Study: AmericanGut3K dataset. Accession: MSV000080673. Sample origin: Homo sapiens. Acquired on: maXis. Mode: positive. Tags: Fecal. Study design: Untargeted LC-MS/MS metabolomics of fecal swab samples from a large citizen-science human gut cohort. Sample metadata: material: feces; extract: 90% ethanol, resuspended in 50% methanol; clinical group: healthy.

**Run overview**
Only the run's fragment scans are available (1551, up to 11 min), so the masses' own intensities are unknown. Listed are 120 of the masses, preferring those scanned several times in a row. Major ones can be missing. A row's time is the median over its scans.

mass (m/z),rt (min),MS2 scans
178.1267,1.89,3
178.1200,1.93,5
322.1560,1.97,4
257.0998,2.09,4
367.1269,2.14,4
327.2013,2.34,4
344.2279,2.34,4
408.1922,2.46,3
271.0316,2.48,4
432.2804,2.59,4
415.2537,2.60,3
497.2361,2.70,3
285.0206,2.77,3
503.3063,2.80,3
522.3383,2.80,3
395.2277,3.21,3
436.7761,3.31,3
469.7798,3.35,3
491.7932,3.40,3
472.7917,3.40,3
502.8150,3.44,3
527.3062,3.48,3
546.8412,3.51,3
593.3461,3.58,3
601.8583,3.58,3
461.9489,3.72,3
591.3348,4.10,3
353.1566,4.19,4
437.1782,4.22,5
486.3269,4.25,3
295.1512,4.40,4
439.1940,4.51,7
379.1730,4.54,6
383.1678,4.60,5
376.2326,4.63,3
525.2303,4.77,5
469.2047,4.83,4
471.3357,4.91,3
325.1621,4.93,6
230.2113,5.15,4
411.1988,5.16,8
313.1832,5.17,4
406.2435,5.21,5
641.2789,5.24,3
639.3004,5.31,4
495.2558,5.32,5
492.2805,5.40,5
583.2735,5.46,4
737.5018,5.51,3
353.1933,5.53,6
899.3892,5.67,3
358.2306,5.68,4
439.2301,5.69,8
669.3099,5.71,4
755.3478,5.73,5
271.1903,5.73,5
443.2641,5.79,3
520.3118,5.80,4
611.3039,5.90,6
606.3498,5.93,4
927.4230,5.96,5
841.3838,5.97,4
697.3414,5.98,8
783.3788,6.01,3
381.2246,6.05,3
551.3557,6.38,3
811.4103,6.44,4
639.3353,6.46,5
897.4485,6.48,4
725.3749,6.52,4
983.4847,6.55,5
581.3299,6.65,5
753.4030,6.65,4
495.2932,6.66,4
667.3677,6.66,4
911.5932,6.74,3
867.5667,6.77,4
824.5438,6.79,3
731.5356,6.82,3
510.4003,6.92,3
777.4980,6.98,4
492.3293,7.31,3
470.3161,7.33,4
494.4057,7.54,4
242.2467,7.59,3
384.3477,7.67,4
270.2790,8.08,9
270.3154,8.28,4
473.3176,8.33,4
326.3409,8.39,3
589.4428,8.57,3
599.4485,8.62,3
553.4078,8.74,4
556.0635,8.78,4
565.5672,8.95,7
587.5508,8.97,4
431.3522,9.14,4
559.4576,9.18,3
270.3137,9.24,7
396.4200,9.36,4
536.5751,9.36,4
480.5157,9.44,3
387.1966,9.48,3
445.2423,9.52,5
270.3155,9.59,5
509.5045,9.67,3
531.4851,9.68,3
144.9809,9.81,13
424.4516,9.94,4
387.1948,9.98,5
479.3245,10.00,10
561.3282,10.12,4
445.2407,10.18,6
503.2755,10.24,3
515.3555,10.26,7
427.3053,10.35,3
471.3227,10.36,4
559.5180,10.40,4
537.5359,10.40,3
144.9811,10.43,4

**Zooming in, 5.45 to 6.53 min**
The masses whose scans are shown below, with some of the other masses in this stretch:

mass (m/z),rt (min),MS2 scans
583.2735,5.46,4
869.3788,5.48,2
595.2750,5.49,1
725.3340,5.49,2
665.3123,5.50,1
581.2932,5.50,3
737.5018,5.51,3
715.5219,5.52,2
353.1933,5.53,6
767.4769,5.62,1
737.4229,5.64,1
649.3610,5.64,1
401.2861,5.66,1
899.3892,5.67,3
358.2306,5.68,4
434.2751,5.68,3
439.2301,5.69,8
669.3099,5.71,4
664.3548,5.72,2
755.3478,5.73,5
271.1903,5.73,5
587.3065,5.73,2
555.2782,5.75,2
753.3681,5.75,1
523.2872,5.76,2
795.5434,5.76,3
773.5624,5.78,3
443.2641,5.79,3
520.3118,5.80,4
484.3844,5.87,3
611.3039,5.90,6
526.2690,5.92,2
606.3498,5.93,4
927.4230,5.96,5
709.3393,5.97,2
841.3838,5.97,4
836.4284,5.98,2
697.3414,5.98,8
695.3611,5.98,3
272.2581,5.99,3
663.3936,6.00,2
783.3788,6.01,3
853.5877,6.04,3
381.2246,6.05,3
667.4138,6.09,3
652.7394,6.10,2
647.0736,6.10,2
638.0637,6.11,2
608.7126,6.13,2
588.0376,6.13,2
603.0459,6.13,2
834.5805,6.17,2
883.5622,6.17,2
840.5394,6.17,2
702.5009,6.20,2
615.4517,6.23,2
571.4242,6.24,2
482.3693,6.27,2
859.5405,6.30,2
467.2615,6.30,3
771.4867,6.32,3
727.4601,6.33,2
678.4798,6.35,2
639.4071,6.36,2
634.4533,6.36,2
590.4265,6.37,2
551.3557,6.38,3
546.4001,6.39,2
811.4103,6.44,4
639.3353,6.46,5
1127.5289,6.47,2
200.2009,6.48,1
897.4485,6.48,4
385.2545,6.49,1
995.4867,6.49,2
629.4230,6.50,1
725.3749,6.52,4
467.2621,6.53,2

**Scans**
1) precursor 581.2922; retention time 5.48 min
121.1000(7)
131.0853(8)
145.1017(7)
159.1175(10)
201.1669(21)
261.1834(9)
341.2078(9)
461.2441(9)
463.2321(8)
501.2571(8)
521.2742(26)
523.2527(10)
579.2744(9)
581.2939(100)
Ion formula probably C30H45O11+. A better scan would help confirm this. Estimated probability 0.78.
Fragment ions: 121.1000 C9H13+; 131.0853 C10H11+; 145.1017 C11H13+; 159.1175 C12H15+; 261.1834 C17H25O2+; 463.2321 C25H35O8+; 521.2742 C28H41O9+ (C2H4O2 lost); 523.2527 C27H39O10+ (C3H6O lost); 581.2939 C30H45O11+ (precursor)

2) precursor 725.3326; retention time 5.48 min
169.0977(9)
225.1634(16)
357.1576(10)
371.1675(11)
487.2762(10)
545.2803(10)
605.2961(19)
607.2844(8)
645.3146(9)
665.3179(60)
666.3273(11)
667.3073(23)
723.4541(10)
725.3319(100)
Ion formula probably C34H54NaO15+. A better scan would help confirm this. Estimated probability 0.80.
Fragment ions: 225.1634 C17H21+; 487.2762 C21H43O12+; 545.2803 C23H45O14+; 605.2961 C32H45O11+; 665.3179 C34H49O13+; 666.3273 C34H50O13+•; 725.3319 C34H54NaO15+ (precursor)

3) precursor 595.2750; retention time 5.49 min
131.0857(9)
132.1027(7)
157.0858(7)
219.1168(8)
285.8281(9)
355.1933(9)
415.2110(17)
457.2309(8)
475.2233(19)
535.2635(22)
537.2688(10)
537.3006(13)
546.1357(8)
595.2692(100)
Ion formula probably C28H44NaO12+. A better scan would help confirm this.

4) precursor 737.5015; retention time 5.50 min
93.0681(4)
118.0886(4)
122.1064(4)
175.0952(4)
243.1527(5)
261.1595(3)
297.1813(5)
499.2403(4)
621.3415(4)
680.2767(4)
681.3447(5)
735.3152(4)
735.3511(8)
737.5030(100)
Ion formula probably C36H74NaO13+. Another ion of the same compound would help confirm this.

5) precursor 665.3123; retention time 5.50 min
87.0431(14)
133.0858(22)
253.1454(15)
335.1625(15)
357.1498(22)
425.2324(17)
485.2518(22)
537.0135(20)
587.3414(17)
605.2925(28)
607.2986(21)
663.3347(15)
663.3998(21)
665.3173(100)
Ion formula probably C32H50NaO13+. A better scan would help confirm this.

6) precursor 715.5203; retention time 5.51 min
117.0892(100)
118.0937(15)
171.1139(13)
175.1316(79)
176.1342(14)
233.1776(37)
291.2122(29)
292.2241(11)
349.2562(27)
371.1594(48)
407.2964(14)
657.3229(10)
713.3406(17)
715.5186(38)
Composition C36H75O13+; not identified further. A better scan would help confirm this. Some main peaks are unassigned, so the spectrum may be mixed.

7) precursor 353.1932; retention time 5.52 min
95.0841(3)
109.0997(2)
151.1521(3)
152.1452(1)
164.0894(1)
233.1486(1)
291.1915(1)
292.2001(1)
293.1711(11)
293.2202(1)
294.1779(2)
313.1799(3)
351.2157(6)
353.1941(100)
Ion formula probably C17H30NaO6+. A better scan would help confirm this.

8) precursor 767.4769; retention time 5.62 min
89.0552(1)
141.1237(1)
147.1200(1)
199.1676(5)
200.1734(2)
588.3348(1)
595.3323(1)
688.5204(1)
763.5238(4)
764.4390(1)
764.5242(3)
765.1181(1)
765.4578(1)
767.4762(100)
Tentatively CCCCCCCCCC(=O)OCCOCCOCCOCCOCCOCCOCCOCCOCCOCCOCCOCCOCCO (C36H72O15, [M+Na]+).

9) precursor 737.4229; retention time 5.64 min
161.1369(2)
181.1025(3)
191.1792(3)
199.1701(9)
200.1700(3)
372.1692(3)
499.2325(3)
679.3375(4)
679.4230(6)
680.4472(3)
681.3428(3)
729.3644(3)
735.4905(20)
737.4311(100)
No annotation.

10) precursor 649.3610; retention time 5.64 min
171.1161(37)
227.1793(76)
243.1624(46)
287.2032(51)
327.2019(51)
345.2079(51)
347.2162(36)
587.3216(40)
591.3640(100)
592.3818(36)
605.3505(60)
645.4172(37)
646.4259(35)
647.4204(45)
Fragments with one fitting formula: 171.1161 C13H15+.

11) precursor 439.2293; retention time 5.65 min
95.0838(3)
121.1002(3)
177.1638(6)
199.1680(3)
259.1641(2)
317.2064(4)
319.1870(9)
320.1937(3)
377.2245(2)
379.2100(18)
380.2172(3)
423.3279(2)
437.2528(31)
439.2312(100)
C21H36NaO8+; most likely C21H36O8 as [M+Na]+. No structure assigned. Estimated probability 0.94. Likely class: Carboxylic acids and derivatives.
Fragment ions: 121.1002 C9H13+; 177.1638 C13H21+; 199.1680 C12H23O2+; 317.2064 C18H30NaO3+; 319.1870 C17H28NaO4+; 439.2312 C21H36NaO8+ (precursor)

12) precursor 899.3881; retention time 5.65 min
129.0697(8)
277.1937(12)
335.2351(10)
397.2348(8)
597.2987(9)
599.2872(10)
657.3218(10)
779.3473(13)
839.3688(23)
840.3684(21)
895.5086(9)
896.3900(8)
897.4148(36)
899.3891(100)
Ion formula probably C41H64NaO20+. A better scan would help confirm this. Estimated probability 0.80.
Fragment ions: 129.0697 C10H9+; 657.3218 C34H50NaO11+; 840.3684 C39H61NaO18+•; 899.3891 C41H64NaO20+ (precursor)

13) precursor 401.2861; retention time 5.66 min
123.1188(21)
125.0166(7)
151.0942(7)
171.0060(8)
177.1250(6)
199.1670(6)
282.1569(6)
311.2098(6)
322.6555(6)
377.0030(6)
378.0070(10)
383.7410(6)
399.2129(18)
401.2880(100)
Composition C20H42NaO6+; not identified further. Another ion of the same compound would help confirm this.

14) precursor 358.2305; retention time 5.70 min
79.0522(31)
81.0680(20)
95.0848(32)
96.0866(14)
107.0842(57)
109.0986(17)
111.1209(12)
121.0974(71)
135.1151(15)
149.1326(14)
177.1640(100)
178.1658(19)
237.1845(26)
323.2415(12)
Fragments with one fitting formula: 149.1326 C11H17+, 95.0848 C7H11+.

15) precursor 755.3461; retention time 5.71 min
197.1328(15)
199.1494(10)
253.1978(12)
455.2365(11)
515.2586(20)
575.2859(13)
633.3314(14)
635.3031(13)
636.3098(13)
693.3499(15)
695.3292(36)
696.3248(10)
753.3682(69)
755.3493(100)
Ion formula probably C35H56NaO16+. Another ion of the same compound would help confirm this.

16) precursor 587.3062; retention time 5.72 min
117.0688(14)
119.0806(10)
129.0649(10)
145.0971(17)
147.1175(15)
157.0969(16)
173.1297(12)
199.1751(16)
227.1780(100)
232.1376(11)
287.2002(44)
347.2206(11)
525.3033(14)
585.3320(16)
Ion formula probably C29H47O12+. A better scan would help confirm this. Estimated probability 0.79.
Fragment ions: 117.0688 C9H9+; 147.1175 C11H15+; 227.1780 C17H23+; 287.2002 C19H27O2+; 347.2206 C21H31O4+; 525.3033 C28H45O9+ (CH2O3 lost)

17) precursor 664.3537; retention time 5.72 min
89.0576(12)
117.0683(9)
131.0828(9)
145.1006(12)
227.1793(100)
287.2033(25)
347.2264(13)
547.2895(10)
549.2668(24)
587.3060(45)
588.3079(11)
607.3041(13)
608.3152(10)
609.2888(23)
Ion formula probably C31H54NO14+. Another ion of the same compound would help confirm this. Estimated probability 0.79.
Fragment ions: 145.1006 C11H13+; 227.1793 C17H23+; 547.2895 C30H43O9+; 549.2668 C29H41O10+; 587.3060 C29H47O12+ (C2H7NO2 lost)

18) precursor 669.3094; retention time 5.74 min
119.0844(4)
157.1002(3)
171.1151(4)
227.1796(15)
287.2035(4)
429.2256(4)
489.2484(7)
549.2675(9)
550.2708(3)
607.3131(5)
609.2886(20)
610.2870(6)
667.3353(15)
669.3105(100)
Ion formula probably C31H50NaO14+. Estimated probability 0.71.
Fragment ions: 119.0844 C9H11+; 157.1002 C12H13+; 227.1796 C17H23+; 429.2256 C23H34NaO6+; 669.3105 C31H50NaO14+ (precursor)

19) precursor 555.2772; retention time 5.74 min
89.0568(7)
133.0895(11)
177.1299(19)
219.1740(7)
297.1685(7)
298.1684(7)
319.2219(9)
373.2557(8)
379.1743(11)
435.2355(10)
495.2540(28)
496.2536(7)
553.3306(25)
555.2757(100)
Ion formula probably C26H44NaO11+. A better scan would help confirm this. Estimated probability 0.73.
Fragment ions: 219.1740 C15H23O+; 319.2219 C18H32NaO3+; 379.1743 C18H28NaO7+; 495.2540 C24H40NaO9+ (C2H4O2 lost); 555.2757 C26H44NaO11+ (precursor)

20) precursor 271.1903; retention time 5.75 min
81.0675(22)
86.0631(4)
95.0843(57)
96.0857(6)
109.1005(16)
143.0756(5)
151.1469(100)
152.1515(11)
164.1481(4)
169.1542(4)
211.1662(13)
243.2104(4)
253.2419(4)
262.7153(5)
Composition C15H27O4+; not identified further. A better scan would help confirm this. Estimated probability 0.94.
Candidates for C15H26O4 [M+H]+, with the chance of each: methyl 2-acetyloxy-1-hexylcyclopentane-1-carboxylate, CCCCCCC1(C(=O)OC)CCCC1OC(C)=O 10%; CC(=O)OCCC1C(C)(C)CCCC1(C)OC(C)=O 6%; COC(=O)CCC1(C)C(C(=O)OC)CCC(C)C1C 4%; none of these 80%
Fragment ions: 95.0843 C7H11+; 109.1005 C8H13+; 151.1469 C11H19+

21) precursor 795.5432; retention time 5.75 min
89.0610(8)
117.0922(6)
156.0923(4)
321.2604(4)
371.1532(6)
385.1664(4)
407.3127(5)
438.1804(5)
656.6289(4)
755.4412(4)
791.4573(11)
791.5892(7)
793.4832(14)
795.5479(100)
Ion formula probably C39H80NaO14+. Another ion of the same compound would help confirm this.

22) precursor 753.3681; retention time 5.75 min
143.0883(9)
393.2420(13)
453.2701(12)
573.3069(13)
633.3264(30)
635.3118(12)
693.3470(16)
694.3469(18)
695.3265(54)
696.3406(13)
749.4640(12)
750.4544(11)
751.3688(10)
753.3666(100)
Ion formula probably C36H58NaO15+. A better scan would help confirm this.

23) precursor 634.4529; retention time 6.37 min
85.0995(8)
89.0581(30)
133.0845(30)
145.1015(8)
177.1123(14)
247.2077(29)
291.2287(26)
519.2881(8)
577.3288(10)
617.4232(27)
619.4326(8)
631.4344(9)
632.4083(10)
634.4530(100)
Composition C33H64NO10+; not identified further. A better scan would help confirm this.

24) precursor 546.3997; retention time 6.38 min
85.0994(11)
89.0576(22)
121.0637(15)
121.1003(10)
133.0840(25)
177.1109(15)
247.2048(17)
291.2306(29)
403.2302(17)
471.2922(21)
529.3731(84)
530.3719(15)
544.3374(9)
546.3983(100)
C29H56NO8+; most likely C29H52O8 as [M+NH4]+. No structure assigned. Estimated probability 0.86.
Candidates for C29H52O8 [M+NH4]+, with the chance of each: CCCCCCC(C)(C)c1ccc(OCCOCCOCCOCCOCCOCCOCCO)cc1 21%; CCCCCCCCCc1ccc(OCCOCCOCCOCCOCCOCCOCCO)cc1 12%; none of these 67%
Fragment ions: 121.0637 C8H9O+; 121.1003 C9H13+; 247.2048 C17H27O+; 291.2306 C19H31O2+; 403.2302 C20H35O8+; 529.3731 C29H53O8+ (NH3 lost); 546.3983 C29H56NO8+ (precursor)

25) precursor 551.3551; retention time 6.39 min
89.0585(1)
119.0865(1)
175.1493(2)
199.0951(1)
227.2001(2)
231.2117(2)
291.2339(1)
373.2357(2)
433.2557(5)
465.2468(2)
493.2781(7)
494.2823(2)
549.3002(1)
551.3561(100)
Comes out with scan 24, and the two masses fit one molecule, C29H52O8, as [M+NH4]+ there and [M+Na]+ here. So this ion is probably C29H52NaO8+.
Fragment ions: 199.0951 C10H15O4+; 227.2001 C14H27O2+; 231.2117 C17H27+; 373.2357 C21H34NaO4+; 433.2557 C23H38NaO6+; 465.2468 C23H38NaO8+ (C6H14 lost); 493.2781 C25H42NaO8+ (C4H10 lost); 551.3561 C29H52NaO8+ (precursor)

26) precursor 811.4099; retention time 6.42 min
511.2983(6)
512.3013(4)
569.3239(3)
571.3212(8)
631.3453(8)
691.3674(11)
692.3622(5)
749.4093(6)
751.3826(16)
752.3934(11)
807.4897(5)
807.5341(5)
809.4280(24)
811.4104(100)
Ion formula probably C41H63O16+. A better scan would help confirm this.

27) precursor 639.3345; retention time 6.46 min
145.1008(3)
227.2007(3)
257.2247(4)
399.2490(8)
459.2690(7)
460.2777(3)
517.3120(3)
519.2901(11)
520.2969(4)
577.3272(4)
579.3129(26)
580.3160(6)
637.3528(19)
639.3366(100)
Ion formula probably C31H52NaO12+. A better scan would help confirm this. Estimated probability 0.79.
Fragment ions: 145.1008 C11H13+; 227.2007 C14H27O2+; 399.2490 C23H36NaO4+; 459.2690 C25H40NaO6+; 460.2777 C25H41NaO6+•; 519.2901 C27H44NaO8+; 520.2969 C27H45NaO8+•; 579.3129 C29H48NaO10+ (C2H4O2 lost); 639.3366 C31H52NaO12+ (precursor)

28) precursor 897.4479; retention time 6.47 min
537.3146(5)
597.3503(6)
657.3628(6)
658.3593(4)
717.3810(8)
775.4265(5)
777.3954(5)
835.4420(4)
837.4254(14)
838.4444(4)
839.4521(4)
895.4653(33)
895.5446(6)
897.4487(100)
Ion formula probably C43H70NaO18+. A better scan would help confirm this.

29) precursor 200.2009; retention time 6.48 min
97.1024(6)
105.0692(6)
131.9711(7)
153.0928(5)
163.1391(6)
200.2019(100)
Ion formula probably C12H26NO+.

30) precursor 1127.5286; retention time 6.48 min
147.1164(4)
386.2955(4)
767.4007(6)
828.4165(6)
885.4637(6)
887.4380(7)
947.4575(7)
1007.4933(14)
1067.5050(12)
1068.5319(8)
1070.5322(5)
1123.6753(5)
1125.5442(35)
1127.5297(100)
Mass differences fit C2H4O2 to 1067.5050. Fragments with one fitting formula: 147.1164 C11H15+.

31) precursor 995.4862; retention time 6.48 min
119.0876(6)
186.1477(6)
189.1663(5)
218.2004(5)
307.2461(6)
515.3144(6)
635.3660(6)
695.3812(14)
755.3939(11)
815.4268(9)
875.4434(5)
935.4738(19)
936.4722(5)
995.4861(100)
Ion formula probably C48H76NaO20+. A better scan would help confirm this. Estimated probability 0.82.
Fragment ions: 307.2461 C16H35O5+; 635.3660 C31H55O13+; 995.4861 C48H76NaO20+ (precursor)

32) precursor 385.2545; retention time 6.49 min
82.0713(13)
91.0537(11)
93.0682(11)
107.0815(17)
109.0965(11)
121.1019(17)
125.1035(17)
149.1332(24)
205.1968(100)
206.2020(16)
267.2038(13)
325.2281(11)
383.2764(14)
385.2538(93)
Fragments with one fitting formula: 149.1332 C11H17+, 121.1019 C9H13+, 91.0537 C7H7+.

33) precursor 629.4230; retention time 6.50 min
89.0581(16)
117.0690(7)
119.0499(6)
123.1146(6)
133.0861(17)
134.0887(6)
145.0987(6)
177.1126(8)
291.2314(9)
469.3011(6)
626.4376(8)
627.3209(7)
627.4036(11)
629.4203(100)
Ion formula probably C34H61O10+. A better scan would help confirm this.

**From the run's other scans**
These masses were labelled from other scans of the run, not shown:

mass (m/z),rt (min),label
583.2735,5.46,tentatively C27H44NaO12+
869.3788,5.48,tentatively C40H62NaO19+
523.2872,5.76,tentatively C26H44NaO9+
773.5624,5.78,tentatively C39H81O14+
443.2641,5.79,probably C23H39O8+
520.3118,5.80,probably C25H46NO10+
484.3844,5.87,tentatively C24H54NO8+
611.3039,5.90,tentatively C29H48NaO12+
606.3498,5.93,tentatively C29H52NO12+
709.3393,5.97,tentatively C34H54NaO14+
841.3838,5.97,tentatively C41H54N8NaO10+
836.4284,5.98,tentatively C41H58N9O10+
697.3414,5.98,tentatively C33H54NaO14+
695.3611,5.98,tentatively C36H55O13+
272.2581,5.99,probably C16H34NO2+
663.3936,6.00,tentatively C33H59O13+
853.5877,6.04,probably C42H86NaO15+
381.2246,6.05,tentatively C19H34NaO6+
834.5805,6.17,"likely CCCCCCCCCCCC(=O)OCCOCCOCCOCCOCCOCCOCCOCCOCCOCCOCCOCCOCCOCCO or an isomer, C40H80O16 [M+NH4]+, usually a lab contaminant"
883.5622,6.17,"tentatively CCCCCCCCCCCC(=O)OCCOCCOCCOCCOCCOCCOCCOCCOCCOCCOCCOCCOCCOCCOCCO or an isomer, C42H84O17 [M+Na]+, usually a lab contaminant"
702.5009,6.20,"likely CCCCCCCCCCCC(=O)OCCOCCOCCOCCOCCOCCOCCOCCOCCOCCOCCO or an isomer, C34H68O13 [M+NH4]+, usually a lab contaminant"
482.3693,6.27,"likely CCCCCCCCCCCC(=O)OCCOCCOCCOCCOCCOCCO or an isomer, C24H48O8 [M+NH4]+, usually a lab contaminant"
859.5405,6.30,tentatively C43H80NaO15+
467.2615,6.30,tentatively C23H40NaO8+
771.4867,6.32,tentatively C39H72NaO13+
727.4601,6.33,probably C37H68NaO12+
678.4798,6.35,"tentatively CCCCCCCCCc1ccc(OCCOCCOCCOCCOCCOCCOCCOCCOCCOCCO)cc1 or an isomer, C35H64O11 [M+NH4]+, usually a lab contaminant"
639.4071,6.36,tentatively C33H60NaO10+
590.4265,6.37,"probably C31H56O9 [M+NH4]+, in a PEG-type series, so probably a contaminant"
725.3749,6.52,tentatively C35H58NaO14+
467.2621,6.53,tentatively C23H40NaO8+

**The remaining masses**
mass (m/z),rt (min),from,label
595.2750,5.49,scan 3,tentatively C28H44NaO12+
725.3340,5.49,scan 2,tentatively C34H54NaO15+
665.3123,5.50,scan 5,tentatively C32H50NaO13+
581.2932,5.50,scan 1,tentatively C30H45O11+
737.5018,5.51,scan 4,tentatively C36H74NaO13+
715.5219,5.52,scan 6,probably C36H75O13+ (the spectrum may be mixed)
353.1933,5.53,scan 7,tentatively C17H30NaO6+
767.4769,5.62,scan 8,"tentatively CCCCCCCCCC(=O)OCCOCCOCCOCCOCCOCCOCCOCCOCCOCCOCCOCCOCCO, C36H72O15 [M+Na]+, usually a lab contaminant"
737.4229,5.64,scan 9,not assigned
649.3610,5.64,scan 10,not assigned
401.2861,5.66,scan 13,probably C20H42NaO6+
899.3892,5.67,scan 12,tentatively C41H64NaO20+
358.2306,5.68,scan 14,not assigned
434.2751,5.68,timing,probably [M+NH4]+ of the molecule that gives 439.2301 (C21H36O8)
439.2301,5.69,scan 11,probably C21H36O8 [M+Na]+
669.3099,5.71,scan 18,tentatively C31H50NaO14+
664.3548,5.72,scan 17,tentatively C31H54NO14+
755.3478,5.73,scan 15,tentatively C35H56NaO16+
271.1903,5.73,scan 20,probably C15H27O4+
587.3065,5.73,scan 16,tentatively C29H47O12+
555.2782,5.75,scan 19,tentatively C26H44NaO11+
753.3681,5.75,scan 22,tentatively C36H58NaO15+
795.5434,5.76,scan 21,tentatively C39H80NaO14+
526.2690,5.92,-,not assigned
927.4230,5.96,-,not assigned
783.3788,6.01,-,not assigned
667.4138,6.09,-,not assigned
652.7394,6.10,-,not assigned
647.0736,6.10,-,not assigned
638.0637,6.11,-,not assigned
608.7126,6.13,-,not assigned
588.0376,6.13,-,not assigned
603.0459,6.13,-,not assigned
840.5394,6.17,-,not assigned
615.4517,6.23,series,"likely an ethoxylated polymer, in a series 44.026 Da apart in neutral mass"
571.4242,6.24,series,"likely an ethoxylated polymer, in a series 44.026 Da apart in neutral mass"
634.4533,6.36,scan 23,"probably C33H64NO10+, in a PEG-type series, so probably a contaminant"
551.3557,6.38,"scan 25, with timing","probably [M+Na]+ of the molecule that gives 546.4001 (C29H52O8), in a PEG-type series, so probably a contaminant"
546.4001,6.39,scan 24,"probably C29H52O8 [M+NH4]+, in a PEG-type series, so probably a contaminant"
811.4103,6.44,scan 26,tentatively C41H63O16+
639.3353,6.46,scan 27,tentatively C31H52NaO12+
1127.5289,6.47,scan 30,not assigned
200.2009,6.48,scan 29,tentatively C12H26NO+
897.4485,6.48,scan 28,tentatively C43H70NaO18+
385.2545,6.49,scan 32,not assigned
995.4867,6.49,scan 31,tentatively C48H76NaO20+
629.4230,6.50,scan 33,tentatively C34H61O10+

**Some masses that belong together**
- At 5.69 min, 2 masses probably come from one molecule, C21H36O8: 439.2301 [M+Na]+ and 434.2751 [M+NH4]+.
- At 6.39 min, 2 masses probably come from one molecule, C29H52O8, in a PEG-type series, so probably a contaminant: 546.4001 [M+NH4]+ and 551.3557 [M+Na]+.